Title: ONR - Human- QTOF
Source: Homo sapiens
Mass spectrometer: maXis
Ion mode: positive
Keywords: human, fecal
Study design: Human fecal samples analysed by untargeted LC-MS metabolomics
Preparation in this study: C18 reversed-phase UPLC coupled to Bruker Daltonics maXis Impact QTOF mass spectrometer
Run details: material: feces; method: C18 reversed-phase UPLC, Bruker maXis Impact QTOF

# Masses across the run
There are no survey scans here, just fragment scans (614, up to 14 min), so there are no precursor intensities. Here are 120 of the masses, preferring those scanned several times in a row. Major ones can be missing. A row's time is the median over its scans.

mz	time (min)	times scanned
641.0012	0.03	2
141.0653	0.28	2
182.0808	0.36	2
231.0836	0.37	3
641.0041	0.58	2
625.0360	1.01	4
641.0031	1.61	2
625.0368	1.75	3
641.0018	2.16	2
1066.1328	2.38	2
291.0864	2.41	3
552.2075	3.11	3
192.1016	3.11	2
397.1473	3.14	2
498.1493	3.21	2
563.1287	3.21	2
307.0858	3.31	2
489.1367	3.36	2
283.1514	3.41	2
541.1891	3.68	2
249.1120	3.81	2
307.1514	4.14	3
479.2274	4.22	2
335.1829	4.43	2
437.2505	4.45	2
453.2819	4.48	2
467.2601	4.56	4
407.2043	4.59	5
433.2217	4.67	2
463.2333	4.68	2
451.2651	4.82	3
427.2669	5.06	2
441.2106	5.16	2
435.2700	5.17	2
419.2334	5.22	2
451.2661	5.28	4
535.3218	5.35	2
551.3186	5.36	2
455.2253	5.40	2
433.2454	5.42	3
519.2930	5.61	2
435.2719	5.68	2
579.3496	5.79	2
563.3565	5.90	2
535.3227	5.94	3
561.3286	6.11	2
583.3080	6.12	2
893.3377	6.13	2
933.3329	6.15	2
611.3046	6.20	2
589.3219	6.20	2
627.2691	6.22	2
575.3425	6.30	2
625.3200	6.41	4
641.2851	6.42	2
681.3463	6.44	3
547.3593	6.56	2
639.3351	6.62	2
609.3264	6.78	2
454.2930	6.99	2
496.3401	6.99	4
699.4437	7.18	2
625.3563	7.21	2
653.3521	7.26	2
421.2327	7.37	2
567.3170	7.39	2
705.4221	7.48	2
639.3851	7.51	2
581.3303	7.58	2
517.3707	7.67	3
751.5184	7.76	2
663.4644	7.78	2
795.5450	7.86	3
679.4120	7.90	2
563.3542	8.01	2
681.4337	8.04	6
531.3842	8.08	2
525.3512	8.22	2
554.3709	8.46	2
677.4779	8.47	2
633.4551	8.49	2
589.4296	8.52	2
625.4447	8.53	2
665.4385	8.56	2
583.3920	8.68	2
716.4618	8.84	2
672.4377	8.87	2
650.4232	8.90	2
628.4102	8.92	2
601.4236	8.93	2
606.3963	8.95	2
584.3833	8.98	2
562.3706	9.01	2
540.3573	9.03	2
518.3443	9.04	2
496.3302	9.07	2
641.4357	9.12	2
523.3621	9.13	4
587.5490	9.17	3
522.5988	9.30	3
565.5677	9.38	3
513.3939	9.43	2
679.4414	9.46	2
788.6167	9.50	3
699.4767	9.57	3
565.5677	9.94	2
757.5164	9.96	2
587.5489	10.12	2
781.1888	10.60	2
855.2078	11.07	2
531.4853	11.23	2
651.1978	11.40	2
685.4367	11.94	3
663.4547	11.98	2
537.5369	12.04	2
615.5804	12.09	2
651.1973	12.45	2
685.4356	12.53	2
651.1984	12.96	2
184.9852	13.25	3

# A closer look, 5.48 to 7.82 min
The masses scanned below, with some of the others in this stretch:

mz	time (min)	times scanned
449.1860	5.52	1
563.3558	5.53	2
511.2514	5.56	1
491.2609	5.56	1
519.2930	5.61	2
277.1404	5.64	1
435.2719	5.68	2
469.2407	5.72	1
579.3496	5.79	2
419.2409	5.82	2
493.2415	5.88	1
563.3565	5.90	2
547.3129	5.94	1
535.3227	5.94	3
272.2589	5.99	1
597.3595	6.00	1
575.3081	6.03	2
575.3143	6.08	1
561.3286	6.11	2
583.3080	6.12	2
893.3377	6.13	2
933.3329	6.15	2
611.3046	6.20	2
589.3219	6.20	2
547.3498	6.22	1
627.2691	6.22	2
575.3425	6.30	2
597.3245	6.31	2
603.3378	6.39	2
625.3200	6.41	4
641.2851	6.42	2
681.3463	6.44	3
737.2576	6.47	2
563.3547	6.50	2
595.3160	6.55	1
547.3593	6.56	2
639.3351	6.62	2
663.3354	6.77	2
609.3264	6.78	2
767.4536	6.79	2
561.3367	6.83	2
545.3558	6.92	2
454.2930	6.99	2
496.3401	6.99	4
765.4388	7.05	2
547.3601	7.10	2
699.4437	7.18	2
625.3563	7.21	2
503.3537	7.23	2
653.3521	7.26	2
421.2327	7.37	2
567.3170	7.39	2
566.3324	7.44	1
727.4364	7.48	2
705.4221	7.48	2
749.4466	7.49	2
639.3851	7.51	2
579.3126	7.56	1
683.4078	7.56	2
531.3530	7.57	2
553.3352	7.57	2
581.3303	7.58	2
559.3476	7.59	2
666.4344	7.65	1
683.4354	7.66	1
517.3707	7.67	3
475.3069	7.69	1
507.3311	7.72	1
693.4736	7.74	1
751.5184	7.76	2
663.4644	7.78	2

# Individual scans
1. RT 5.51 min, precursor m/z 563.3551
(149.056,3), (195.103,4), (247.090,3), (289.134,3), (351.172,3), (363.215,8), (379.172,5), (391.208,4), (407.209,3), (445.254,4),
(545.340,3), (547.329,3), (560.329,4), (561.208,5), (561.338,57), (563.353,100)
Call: Fragment formulas: 391.208 C20H32NaO6+, 379.172 C18H28NaO7+. Best ion formula, uncertain: C30H52NaO8+.

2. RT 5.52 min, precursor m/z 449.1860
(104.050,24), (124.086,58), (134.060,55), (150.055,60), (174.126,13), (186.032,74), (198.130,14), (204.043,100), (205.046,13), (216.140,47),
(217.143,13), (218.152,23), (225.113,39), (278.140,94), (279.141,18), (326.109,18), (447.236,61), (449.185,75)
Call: C21H29N4O5S+; most likely C21H28N4O5S as [M+H]+. No structure assigned. A better scan would help confirm this. Estimated probability 0.74.

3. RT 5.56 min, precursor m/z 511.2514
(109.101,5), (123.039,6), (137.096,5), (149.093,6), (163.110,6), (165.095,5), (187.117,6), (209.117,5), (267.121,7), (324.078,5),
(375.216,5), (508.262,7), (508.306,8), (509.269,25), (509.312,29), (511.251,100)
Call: Best ion formula, uncertain: C24H40NaO10+. A better scan would help confirm this.

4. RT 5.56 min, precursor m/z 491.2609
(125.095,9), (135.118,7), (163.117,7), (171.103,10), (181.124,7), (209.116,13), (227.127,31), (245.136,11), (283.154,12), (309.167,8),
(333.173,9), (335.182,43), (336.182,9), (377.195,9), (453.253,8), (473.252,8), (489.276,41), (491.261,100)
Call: Precursor loses H2O to 473.252. By mass alone: 135.118 C10H15+.

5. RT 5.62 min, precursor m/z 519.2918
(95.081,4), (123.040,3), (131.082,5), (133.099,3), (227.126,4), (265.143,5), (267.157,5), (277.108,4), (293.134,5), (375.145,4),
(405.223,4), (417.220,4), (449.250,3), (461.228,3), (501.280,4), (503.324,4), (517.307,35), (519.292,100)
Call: Precursor loses H2O to 501.280. Best ion formula, uncertain: C27H44NaO8+. A better scan would help confirm this.

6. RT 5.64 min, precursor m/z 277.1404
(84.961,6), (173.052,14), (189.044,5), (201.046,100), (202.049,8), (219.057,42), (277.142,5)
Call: Ion formula C14H22NaO4+; adduct and structure open. This ion alone may not settle the call. Some main peaks are unassigned, so the spectrum may be mixed.

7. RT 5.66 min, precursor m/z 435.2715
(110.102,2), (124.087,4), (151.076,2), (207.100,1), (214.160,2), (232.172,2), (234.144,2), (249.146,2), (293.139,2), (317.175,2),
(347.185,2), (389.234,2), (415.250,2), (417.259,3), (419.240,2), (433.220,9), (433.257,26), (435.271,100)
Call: Precursor loses H2O to 417.259. Best ion formula, uncertain: C23H40NaO6+. A better scan would help confirm this.

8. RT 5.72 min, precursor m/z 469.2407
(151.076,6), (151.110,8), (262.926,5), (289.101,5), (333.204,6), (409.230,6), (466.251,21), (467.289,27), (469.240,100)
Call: Ion formula C22H38NaO9+; adduct and structure open. A better scan would help confirm this.

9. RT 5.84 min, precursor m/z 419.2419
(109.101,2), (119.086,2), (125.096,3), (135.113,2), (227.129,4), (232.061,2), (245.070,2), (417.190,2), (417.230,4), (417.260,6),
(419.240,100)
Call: Best ion formula, uncertain: C24H35O6+. A better scan would help confirm this.

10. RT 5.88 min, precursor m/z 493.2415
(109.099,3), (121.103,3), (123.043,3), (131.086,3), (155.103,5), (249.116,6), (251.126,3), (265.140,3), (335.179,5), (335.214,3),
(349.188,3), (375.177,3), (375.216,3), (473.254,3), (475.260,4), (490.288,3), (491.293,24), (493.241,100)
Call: Best ion formula, uncertain: C24H38NaO9+. A better scan would help confirm this.

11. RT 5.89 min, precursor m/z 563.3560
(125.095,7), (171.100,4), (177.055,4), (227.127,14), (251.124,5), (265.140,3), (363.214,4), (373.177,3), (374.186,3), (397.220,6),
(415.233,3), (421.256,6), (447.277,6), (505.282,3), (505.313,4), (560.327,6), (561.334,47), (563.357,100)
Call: Best ion formula, uncertain: C30H52NaO8+.

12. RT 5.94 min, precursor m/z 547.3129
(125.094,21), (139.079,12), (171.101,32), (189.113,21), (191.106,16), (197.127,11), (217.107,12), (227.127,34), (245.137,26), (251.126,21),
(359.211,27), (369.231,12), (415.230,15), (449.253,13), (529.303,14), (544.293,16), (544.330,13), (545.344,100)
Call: Precursor loses H2O to 529.303.

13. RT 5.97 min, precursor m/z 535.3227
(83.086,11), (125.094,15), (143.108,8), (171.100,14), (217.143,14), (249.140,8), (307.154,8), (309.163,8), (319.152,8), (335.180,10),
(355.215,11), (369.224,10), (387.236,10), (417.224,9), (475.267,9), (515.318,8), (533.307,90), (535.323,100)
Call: By mass alone: 143.108 C8H15O2+, 83.086 C6H11+.

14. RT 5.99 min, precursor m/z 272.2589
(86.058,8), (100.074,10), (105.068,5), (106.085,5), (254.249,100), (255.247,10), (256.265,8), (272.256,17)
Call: Precursor loses H2O to 254.249. Candidate ion formulas, none certain: C16H34NO2+ 0.92. Top candidate: [M+H]+ of C16H33NO2.

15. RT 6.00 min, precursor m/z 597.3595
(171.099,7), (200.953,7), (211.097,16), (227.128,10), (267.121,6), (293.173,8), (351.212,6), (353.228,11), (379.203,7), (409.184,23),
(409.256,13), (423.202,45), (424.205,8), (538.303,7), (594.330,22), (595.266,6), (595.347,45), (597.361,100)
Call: Best ion formula, uncertain: C30H54NaO10+. Estimated probability 0.56.

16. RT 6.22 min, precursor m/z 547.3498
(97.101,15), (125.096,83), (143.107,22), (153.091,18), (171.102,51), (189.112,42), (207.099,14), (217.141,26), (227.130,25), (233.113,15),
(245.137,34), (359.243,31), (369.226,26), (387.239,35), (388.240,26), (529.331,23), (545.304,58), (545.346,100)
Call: By mass alone: 143.107 C8H15O2+, 97.101 C7H13+.

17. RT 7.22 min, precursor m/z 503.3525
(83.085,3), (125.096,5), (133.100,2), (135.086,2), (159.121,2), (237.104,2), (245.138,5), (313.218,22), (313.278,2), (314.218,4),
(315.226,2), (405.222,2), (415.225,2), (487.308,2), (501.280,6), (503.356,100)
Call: By mass alone: 83.085 C6H11+. Candidate ion formulas, none certain: C26H51N2O5S+ 0.14.

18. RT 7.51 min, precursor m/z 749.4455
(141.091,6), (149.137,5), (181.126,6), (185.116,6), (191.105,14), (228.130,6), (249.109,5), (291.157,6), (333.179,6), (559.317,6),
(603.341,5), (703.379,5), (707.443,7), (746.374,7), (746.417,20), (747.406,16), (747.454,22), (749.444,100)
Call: Best ion formula, uncertain: C41H65O12+. A better scan would help confirm this.

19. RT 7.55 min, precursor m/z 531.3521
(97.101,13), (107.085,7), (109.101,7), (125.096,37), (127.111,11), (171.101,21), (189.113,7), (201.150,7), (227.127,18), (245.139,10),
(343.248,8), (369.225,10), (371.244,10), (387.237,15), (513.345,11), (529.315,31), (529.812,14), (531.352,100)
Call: Best ion formula, uncertain: C28H51O9+.

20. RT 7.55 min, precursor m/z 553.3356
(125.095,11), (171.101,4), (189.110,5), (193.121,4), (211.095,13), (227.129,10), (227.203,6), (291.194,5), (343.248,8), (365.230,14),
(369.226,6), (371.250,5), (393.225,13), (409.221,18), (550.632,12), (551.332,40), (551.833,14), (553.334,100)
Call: Best ion formula, uncertain: C28H50NaO9+. Estimated probability 0.74.

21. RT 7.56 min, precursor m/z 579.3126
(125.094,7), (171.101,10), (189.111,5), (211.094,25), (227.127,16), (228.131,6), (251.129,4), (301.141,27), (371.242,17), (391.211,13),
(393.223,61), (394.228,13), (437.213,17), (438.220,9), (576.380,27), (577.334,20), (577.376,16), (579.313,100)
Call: Best ion formula, uncertain: C29H48NaO10+.

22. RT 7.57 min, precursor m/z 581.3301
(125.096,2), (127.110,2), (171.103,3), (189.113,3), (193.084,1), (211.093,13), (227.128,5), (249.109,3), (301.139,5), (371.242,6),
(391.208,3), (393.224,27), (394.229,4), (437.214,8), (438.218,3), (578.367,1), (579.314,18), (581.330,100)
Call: Best ion formula, uncertain: C29H50NaO10+.

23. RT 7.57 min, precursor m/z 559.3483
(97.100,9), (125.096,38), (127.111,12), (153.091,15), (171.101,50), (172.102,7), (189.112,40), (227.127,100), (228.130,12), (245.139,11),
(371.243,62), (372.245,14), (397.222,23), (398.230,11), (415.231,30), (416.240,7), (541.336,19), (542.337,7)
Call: Precursor loses H2O to 541.336. Best ion formula, uncertain: C29H51O10+.

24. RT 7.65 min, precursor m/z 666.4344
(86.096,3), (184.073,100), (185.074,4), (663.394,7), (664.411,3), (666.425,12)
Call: Likely the lipid PC 25:1;O2 (C33H64NO10P, [M+H]+). Estimated probability 0.80.

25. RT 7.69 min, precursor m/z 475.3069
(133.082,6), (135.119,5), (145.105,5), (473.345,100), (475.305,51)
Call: Best ion formula, uncertain: C28H43O6+.

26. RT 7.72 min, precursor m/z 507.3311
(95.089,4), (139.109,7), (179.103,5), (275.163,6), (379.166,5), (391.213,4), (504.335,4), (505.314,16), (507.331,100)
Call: Best ion formula, uncertain: C27H48NaO7+. A better scan would help confirm this.

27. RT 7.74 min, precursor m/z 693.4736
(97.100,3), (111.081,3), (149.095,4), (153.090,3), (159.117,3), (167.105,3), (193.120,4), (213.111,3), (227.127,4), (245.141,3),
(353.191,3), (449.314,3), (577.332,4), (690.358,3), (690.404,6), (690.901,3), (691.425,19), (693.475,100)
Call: By mass alone: 159.117 C12H15+, 97.100 C7H13+.

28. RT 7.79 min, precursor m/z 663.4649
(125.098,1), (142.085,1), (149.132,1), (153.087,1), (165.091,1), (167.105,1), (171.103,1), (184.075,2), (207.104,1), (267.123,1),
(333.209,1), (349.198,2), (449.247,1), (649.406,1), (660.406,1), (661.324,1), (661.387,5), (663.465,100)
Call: By mass alone: 149.132 C11H17+.

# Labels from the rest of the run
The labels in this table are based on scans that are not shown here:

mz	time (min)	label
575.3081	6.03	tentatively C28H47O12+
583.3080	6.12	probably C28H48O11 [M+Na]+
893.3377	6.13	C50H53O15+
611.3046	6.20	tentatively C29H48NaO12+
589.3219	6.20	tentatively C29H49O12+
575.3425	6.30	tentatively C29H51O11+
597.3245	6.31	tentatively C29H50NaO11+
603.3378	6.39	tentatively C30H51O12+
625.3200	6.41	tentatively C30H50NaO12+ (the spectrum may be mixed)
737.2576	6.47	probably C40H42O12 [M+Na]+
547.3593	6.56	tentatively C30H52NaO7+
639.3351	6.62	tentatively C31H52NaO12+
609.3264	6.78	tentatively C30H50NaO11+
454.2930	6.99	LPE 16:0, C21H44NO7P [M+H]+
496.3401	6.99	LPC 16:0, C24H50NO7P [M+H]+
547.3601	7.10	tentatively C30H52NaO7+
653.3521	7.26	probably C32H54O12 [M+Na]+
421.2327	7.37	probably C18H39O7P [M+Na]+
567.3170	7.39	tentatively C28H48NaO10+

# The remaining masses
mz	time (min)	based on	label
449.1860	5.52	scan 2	probably C21H28N4O5S [M+H]+
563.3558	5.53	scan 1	tentatively C30H52NaO8+
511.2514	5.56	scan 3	tentatively C24H40NaO10+
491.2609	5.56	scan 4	not assigned
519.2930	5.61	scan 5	tentatively C27H44NaO8+
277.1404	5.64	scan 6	probably C14H22NaO4+ (the spectrum may be mixed)
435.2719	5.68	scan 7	tentatively C23H40NaO6+
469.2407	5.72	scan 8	probably C22H38NaO9+
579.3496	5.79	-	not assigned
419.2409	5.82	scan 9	tentatively C24H35O6+
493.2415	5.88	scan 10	tentatively C24H38NaO9+
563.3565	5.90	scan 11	tentatively C30H52NaO8+
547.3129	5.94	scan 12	not assigned
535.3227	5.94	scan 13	not assigned
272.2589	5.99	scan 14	not assigned
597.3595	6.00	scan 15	tentatively C30H54NaO10+
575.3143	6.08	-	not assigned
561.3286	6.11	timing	probably [M+H]+ of the molecule that gives 583.3080 (C28H48O11)
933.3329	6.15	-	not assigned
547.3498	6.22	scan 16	not assigned
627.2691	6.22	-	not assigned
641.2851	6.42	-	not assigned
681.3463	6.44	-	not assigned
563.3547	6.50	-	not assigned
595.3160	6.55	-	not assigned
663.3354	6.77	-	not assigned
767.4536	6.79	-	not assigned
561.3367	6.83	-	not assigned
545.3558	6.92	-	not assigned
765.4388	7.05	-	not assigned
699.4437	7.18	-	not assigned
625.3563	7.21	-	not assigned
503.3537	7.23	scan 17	not assigned
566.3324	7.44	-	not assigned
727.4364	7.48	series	probably a PEG-type polymer or detergent, one of a series 44.026 Da apart in neutral mass
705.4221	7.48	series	probably a PEG-type polymer or detergent, one of a series 44.026 Da apart in neutral mass
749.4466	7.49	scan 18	tentatively C41H65O12+, in a PEG-type series, so probably a contaminant
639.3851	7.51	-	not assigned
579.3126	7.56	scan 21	tentatively C29H48NaO10+
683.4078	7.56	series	probably a PEG-type polymer or detergent, one of a series 44.026 Da apart in neutral mass
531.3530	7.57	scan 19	tentatively C28H51O9+
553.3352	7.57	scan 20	tentatively C28H50NaO9+
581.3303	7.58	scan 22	tentatively C29H50NaO10+
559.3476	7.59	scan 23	tentatively C29H51O10+
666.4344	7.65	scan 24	likely PC 25:1;O2, C33H64NO10P [M+H]+
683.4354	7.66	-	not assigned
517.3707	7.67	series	probably a PEG-type polymer or detergent, one of a series 44.026 Da apart in neutral mass
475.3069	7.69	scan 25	tentatively C28H43O6+
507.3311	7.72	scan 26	tentatively C27H48NaO7+
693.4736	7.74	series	probably a PEG-type polymer or detergent, one of a series 44.026 Da apart in neutral mass
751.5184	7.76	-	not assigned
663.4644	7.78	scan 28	not assigned

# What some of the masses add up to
- At 6.12 min, 2 masses probably come from one molecule, C28H48O11: 583.3080 [M+Na]+ and 561.3286 [M+H]+.